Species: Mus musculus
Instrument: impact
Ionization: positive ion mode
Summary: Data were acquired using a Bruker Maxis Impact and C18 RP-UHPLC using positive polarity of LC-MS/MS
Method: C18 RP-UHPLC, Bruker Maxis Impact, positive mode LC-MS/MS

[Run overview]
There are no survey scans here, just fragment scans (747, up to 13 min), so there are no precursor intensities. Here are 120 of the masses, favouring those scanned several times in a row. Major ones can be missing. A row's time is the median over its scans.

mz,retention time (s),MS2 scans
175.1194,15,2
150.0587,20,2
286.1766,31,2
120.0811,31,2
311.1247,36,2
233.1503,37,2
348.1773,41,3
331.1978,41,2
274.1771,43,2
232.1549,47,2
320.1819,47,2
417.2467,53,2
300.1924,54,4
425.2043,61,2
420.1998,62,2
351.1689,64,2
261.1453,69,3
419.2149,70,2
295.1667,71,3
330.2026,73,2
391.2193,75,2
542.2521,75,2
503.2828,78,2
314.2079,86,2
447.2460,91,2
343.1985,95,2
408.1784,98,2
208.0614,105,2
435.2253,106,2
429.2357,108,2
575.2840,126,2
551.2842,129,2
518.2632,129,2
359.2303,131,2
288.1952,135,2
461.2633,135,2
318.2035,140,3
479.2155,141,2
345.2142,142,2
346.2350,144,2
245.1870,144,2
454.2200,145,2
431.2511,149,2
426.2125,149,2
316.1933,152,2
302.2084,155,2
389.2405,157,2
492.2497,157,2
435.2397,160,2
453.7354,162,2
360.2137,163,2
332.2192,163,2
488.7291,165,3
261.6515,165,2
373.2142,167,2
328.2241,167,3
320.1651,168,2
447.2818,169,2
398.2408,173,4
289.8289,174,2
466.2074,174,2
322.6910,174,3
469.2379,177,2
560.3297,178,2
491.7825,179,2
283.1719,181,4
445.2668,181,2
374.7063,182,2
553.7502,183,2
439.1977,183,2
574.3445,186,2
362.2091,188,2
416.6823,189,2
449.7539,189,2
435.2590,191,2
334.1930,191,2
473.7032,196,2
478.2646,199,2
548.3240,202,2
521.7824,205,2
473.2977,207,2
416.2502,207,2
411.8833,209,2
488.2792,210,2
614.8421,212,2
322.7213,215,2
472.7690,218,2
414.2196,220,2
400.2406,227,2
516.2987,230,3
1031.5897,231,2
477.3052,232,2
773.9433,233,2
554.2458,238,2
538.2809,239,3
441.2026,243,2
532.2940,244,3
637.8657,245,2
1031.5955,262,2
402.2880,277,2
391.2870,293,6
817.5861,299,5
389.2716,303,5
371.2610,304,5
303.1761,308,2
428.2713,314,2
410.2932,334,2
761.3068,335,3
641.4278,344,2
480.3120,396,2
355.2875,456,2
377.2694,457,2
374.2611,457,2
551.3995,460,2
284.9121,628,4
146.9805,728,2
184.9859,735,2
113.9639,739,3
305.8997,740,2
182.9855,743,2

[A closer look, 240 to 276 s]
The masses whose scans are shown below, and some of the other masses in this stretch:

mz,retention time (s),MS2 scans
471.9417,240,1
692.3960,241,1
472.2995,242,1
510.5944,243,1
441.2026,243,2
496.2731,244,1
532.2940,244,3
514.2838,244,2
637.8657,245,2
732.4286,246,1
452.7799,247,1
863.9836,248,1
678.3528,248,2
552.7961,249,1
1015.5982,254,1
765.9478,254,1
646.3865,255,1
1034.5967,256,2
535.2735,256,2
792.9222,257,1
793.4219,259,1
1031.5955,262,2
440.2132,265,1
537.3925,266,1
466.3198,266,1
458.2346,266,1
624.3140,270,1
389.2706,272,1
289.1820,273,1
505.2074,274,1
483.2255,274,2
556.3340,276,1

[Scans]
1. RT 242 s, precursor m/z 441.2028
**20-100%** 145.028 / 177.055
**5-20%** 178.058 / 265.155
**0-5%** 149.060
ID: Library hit: Diferuloyl putrescine; C24H28N2O6; [M+H]+; COc1cc(C=CC(=O)NCCCCNC(=O)C=Cc2ccc(O)c(OC)c2)ccc1O.
Fragment ions:
265.155 C14H21N2O3+
177.055 C10H9O3+ feruloyl acylium
149.060 C9H9O2+
145.028 C9H5O2+

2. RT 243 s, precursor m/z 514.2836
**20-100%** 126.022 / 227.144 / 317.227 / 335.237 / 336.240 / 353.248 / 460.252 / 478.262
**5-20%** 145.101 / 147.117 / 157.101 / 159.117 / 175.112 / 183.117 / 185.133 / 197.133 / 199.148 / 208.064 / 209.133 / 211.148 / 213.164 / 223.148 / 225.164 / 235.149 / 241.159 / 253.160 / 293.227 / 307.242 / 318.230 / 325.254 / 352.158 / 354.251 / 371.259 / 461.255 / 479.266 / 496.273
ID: Likely 7-oxo-taurodeoxycholate, CC(CCC(=O)NCCS(=O)(=O)O)C1CCC2C3C(=O)CC4CC(O)CCC4(C)C3CC(O)C12C (C26H43NO7S, [M+H]+).
Fragment ions:
496.273 C26H42NO6S+
478.262 C26H40NO5S+
371.259 C24H35O3+
353.248 C24H33O2+
335.237 C24H31O+
325.254 C23H33O+
317.227 C24H29+
307.242 C23H31+
253.160 C18H21O+
241.159 C17H21O+
235.149 C18H19+
227.144 C16H19O+
225.164 C17H21+
223.148 C17H19+
213.164 C16H21+
211.148 C16H19+
209.133 C16H17+
208.064 C7H14NO4S+
199.148 C15H19+
197.133 C15H17+
185.133 C14H17+
183.117 C14H15+
159.117 C12H15+
157.101 C12H13+
145.101 C11H13+
126.022 C2H8NO3S+
Ranked candidates for C26H43NO7S [M+H]+:
70% 7-oxo-taurodeoxycholate, CC(CCC(=O)NCCS(=O)(=O)O)C1CCC2C3C(=O)CC4CC(O)CCC4(C)C3CC(O)C12C
30% none of these

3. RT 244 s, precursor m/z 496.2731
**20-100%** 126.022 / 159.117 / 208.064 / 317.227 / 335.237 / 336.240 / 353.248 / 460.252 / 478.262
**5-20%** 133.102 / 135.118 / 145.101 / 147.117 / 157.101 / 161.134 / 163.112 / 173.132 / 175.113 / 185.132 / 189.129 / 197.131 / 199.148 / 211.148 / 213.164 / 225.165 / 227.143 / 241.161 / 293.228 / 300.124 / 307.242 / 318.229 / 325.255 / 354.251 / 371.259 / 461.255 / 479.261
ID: Comes out with scan 2, and the two masses fit one molecule, C26H43NO7S, as [M+H]+ there and [M+H-H2O]+ here. So this ion is probably C26H42NO6S+.
Fragment ions:
478.262 C26H40NO5S+
460.252 C26H38NO4S+
371.259 C24H35O3+
353.248 C24H33O2+
335.237 C24H31O+
325.255 C23H33O+
317.227 C24H29+
307.242 C23H31+
293.228 C22H29+
241.161 C17H21O+
227.143 C16H19O+
225.165 C17H21+
213.164 C16H21+
208.064 C7H14NO4S+
199.148 C15H19+
189.129 C13H17O+
173.132 C13H17+
163.112 C11H15O+
161.134 C12H17+
159.117 C12H15+
157.101 C12H13+
145.101 C11H13+
135.118 C10H15+
133.102 C10H13+
126.022 C2H8NO3S+

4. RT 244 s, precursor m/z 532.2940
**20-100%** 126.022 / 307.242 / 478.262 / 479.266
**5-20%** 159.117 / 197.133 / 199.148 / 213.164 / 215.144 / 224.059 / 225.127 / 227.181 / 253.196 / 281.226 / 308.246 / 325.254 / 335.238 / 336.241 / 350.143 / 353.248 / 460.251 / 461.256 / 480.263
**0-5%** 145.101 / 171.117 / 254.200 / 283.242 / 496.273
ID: C26H46NO8S+; most likely C26H45NO8S as [M+H]+. No structure assigned.
Fragment ions:
496.273 C26H42NO6S+
480.263 C22H42NO8S+
353.248 C24H33O2+
335.238 C24H31O+
325.254 C23H33O+
307.242 C23H31+
283.242 C21H31+
281.226 C21H29+
253.196 C19H25+
227.181 C17H23+
225.127 C16H17O+
224.059 C7H14NO5S+
215.144 C15H19O+
213.164 C16H21+
199.148 C15H19+
197.133 C15H17+
171.117 C13H15+
159.117 C12H15+
145.101 C11H13+
126.022 C2H8NO3S+
Ranked candidates for C26H45NO8S [M+H]+:
45% CC(CC(O)C(=O)NCCS(=O)(=O)O)C1CCC2C3C(O)CC4CC(O)CCC4(C)C3CC(O)C12C
7% CC(CC(O)C(=O)NCCS(=O)(=O)O)C1CC(O)C2C3C(O)CC4CC(O)CCC4(C)C3CCC12C
48% none of these

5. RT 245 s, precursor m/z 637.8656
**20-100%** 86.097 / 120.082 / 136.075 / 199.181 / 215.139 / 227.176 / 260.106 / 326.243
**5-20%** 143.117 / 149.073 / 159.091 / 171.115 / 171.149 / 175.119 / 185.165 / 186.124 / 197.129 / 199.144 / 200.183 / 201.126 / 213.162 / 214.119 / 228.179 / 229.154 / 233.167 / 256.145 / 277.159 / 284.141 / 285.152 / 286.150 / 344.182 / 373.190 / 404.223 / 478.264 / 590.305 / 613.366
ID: Low-mass fragments fit 86.097 C5H12N+. Formula: undetermined. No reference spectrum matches.

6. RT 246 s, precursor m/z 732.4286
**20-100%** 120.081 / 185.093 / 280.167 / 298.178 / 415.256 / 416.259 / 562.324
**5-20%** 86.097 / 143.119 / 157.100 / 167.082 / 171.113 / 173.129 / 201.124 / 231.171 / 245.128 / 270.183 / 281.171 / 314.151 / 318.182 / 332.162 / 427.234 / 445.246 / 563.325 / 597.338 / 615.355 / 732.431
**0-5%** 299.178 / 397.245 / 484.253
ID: Ion formula probably C36H58N7O9+. A better scan would help confirm this.
Fragment ions:
732.431 C36H58N7O9+ precursor
484.253 C20H34N7O7+
314.151 C17H20N3O3+
299.178 C18H23N2O2+
280.167 C14H22N3O3+
270.183 C13H24N3O3+
201.124 C9H17N2O3+
185.093 C8H13N2O3+
167.082 C8H11N2O2+
143.119 C7H15N2O+
86.097 C5H12N+

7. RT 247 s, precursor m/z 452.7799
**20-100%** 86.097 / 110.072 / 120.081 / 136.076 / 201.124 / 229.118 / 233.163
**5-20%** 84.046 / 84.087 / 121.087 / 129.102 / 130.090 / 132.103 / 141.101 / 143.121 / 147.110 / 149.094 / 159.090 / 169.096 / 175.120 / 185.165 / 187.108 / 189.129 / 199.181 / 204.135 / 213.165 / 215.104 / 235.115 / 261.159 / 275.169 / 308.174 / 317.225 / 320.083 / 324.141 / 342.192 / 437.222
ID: Low-mass fragments fit 86.097 C5H12N+, 84.046 C4H6NO+. Formula: undetermined. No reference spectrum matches.

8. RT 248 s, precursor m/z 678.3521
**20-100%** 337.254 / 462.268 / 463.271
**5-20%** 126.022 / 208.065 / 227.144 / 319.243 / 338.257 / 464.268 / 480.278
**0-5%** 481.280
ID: C32H56NO12S+; most likely C32H55NO12S as [M+H]+. No structure assigned.
Fragment ions:
337.254 C24H33O+
319.243 C24H31+
227.144 C16H19O+
208.065 C7H14NO4S+
126.022 C2H8NO3S+
Ranked candidates for C32H55NO12S [M+H]+:
43% CC(CCC(=O)NCCS(=O)(=O)O)C1CCC2C3C(O)CC4CC(OC5OC(CO)C(O)C(O)C5O)CCC4(C)C3CC(O)C12C
57% none of these

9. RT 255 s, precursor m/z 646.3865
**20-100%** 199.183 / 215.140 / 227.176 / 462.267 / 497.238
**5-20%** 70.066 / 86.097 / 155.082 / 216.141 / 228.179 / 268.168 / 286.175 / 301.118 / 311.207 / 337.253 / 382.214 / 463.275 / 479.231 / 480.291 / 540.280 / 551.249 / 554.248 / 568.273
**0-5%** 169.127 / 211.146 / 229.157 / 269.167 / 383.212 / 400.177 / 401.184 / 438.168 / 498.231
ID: Low-mass fragments fit 86.097 C5H12N+, 70.066 C4H8N+. Formula: undetermined. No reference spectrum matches.

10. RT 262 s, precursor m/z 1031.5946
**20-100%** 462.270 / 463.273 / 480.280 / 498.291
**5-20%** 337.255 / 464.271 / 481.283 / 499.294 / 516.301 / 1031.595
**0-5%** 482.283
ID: The ion is C52H91N2O14S2+.

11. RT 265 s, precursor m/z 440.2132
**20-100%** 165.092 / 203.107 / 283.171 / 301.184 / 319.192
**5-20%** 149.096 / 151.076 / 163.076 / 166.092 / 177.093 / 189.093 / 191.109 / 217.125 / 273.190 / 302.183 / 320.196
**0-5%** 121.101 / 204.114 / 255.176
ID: The ion is C22H34NO6S+.
Fragment ions:
319.192 C19H27O4+
302.183 C15H28NO3S+
283.171 C19H23O2+
273.190 C15H29O2S+
255.176 C18H23O+
217.125 C14H17O2+
203.107 C13H15O2+
191.109 C12H15O2+
189.093 C12H13O2+
177.093 C11H13O2+
165.092 C10H13O2+
163.076 C10H11O2+
151.076 C9H11O2+
149.096 C10H13O+
121.101 C9H13+

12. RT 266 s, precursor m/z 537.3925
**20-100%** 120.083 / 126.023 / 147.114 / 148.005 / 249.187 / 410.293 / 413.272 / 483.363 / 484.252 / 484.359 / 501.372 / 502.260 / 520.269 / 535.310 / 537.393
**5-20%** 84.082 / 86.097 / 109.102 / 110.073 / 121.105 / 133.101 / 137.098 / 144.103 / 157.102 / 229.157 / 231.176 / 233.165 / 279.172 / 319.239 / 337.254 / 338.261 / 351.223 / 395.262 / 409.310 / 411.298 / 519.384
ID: C30H53N2O6+; most likely C30H52N2O6 as [M+H]+. No structure assigned. A better scan would help confirm this.
Fragment ions:
537.393 C30H53N2O6+ precursor
519.384 C30H51N2O5+
501.372 C30H49N2O4+
483.363 C30H47N2O3+
410.293 C23H40NO5+
337.254 C19H33N2O3+
319.239 C19H31N2O2+
279.172 C15H23N2O3+
249.187 C16H25O2+
233.165 C14H21N2O+
231.176 C16H23O+
229.157 C11H21N2O3+
157.102 C12H13+
144.103 C7H14NO2+
133.101 C10H13+
109.102 C8H13+
86.097 C5H12N+
84.082 C5H10N+
Ranked candidates for C30H52N2O6 [M+H]+:
12% Lys-CA, CC(CCC(=O)NC(CCCCN)C(=O)O)C1CCC2C3C(O)CC4CC(O)CCC4(C)C3CC(O)C12C
88% none of these

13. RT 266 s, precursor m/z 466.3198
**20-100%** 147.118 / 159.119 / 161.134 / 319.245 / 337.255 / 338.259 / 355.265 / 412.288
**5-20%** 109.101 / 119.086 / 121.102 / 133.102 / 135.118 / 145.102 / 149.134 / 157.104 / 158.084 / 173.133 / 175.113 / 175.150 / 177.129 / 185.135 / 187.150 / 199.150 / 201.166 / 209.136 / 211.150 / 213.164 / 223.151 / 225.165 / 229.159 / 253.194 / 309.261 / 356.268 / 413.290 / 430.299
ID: Putatively glycohyocholic acid (C26H43NO6, [M+H]+): CC12CCC(O)CC1C(O)C(O)C1C3CCC(C(C)CCC(=O)NCC(=O)O)C3(C)CCC12.
Fragment ions:
430.299 C26H40NO4+
412.288 C26H38NO3+
355.265 C24H35O2+
337.255 C24H33O+
319.245 C24H31+
309.261 C23H33+
229.159 C16H21O+
225.165 C17H21+
223.151 C17H19+
213.164 C16H21+
211.150 C16H19+
209.136 C16H17+
201.166 C15H21+
199.150 C15H19+
187.150 C14H19+
185.135 C14H17+
177.129 C12H17O+
175.150 C13H19+
173.133 C13H17+
161.134 C12H17+
159.119 C12H15+
158.084 C7H12NO3+
149.134 C11H17+
145.102 C11H13+
135.118 C10H15+
133.102 C10H13+
121.102 C9H13+

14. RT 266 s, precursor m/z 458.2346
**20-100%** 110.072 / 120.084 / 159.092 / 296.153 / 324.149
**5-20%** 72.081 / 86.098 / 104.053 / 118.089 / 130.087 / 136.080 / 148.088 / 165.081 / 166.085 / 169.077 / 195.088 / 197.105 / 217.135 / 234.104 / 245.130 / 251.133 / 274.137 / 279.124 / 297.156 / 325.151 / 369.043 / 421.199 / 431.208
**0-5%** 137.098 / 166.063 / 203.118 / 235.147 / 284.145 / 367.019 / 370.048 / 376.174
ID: Low-mass fragments fit 86.098 C5H12N+, 72.081 C4H10N+. Formula: undetermined. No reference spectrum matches.

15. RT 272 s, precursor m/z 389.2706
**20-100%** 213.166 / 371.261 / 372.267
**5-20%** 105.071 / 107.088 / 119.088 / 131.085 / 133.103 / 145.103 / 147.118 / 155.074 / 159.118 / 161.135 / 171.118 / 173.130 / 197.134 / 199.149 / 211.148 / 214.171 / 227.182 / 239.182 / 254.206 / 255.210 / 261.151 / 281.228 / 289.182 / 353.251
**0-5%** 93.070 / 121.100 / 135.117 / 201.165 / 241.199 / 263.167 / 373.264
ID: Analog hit: cholic acid | CC(CCC(=O)O)C1CCC2C3C(O)CC4CC(O)CCC4(C)C3CC(O)C12C | [M+H-2H2O]+ | delta +15.9949 | +O. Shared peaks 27, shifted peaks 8. That gives C24H37O4+. Likely change: an extra oxygen (hydroxylated or oxidized form). The scaffold is a hypothesis.
Fragment ions:
371.261 C24H35O3+
353.251 C24H33O2+
289.182 C18H25O3+
263.167 C16H23O3+
261.151 C16H21O3+
239.182 C18H23+
227.182 C17H23+
213.166 C16H21+
211.148 C16H19+
201.165 C15H21+
199.149 C15H19+
197.134 C15H17+
171.118 C13H15+
161.135 C12H17+
159.118 C12H15+
145.103 C11H13+
135.117 C10H15+
133.103 C10H13+
131.085 C10H11+
105.071 C8H9+

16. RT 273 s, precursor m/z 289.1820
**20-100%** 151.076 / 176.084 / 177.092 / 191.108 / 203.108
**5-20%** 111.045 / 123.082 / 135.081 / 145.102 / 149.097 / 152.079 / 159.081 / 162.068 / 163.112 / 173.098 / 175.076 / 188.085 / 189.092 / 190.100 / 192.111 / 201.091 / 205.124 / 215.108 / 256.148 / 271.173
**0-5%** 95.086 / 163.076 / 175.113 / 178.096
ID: The ion is C18H25O3+.
Fragment ions:
215.108 C14H15O2+
205.124 C13H17O2+
203.108 C13H15O2+
201.091 C13H13O2+
191.108 C12H15O2+
189.092 C12H13O2+
177.092 C11H13O2+
175.076 C11H11O2+
173.098 C12H13O+
163.112 C11H15O+
163.076 C10H11O2+
159.081 C11H11O+
151.076 C9H11O2+
149.097 C10H13O+
145.102 C11H13+
135.081 C9H11O+
123.082 C8H11O+
111.045 C6H7O2+
95.086 C7H11+

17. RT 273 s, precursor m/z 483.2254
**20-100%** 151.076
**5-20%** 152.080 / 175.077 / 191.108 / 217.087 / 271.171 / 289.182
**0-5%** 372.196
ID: C24H35O10+; most likely C24H34O10 as [M+H]+. No structure assigned.
Fragment ions:
289.182 C18H25O3+
271.171 C18H23O2+
217.087 C13H13O3+
191.108 C12H15O2+
175.077 C11H11O2+
151.076 C9H11O2+

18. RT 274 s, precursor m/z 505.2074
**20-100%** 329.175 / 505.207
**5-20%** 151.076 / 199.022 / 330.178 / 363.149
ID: Elutes with scan 17, and together they fit one molecule, C24H34O10, as [M+H]+ there and [M+Na]+ here. The ion is then C24H34NaO10+.
Fragment ions:
505.207 C24H34NaO10+ precursor
363.149 C19H23O7+
329.175 C18H26NaO4+
199.022 C6H8NaO6+
151.076 C9H11O2+

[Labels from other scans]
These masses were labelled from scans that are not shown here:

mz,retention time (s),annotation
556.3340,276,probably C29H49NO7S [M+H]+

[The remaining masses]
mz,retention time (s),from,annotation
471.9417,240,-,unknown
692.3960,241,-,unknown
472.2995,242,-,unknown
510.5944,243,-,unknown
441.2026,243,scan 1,"putatively Diferuloyl putrescine, C24H28N2O6 [M+H]+"
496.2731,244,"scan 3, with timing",probably [M+H-H2O]+ of the molecule that gives 514.2838 (likely 7-oxo-taurodeoxycholate)
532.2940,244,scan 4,probably C26H45NO8S [M+H]+
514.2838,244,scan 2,"likely 7-oxo-taurodeoxycholate, C26H43NO7S [M+H]+"
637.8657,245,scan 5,unknown
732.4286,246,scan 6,tentatively C36H58N7O9+
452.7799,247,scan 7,unknown
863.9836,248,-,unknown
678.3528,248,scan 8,probably C32H55NO12S [M+H]+
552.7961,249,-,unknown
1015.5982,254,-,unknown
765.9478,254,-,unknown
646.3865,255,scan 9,unknown
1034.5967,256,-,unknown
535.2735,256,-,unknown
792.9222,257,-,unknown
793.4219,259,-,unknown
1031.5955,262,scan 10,C52H91N2O14S2+
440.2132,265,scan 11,C22H34NO6S+
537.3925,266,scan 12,probably C30H52N2O6 [M+H]+
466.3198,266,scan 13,"putatively glycohyocholic acid, C26H43NO6 [M+H]+"
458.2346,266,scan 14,unknown
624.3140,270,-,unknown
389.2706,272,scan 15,C24H37O4+
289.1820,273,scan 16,C18H25O3+
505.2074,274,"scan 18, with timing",probably [M+Na]+ of the molecule that gives 483.2255 (C24H34O10)
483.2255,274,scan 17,probably C24H34O10 [M+H]+

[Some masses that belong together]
- At 244 s, 2 masses probably come from one molecule, likely 7-oxo-taurodeoxycholate (C26H43NO7S): 514.2838 [M+H]+ and 496.2731 [M+H-H2O]+.
- At 274 s, 2 masses probably come from one molecule, C24H34O10: 483.2255 [M+H]+ and 505.2074 [M+Na]+.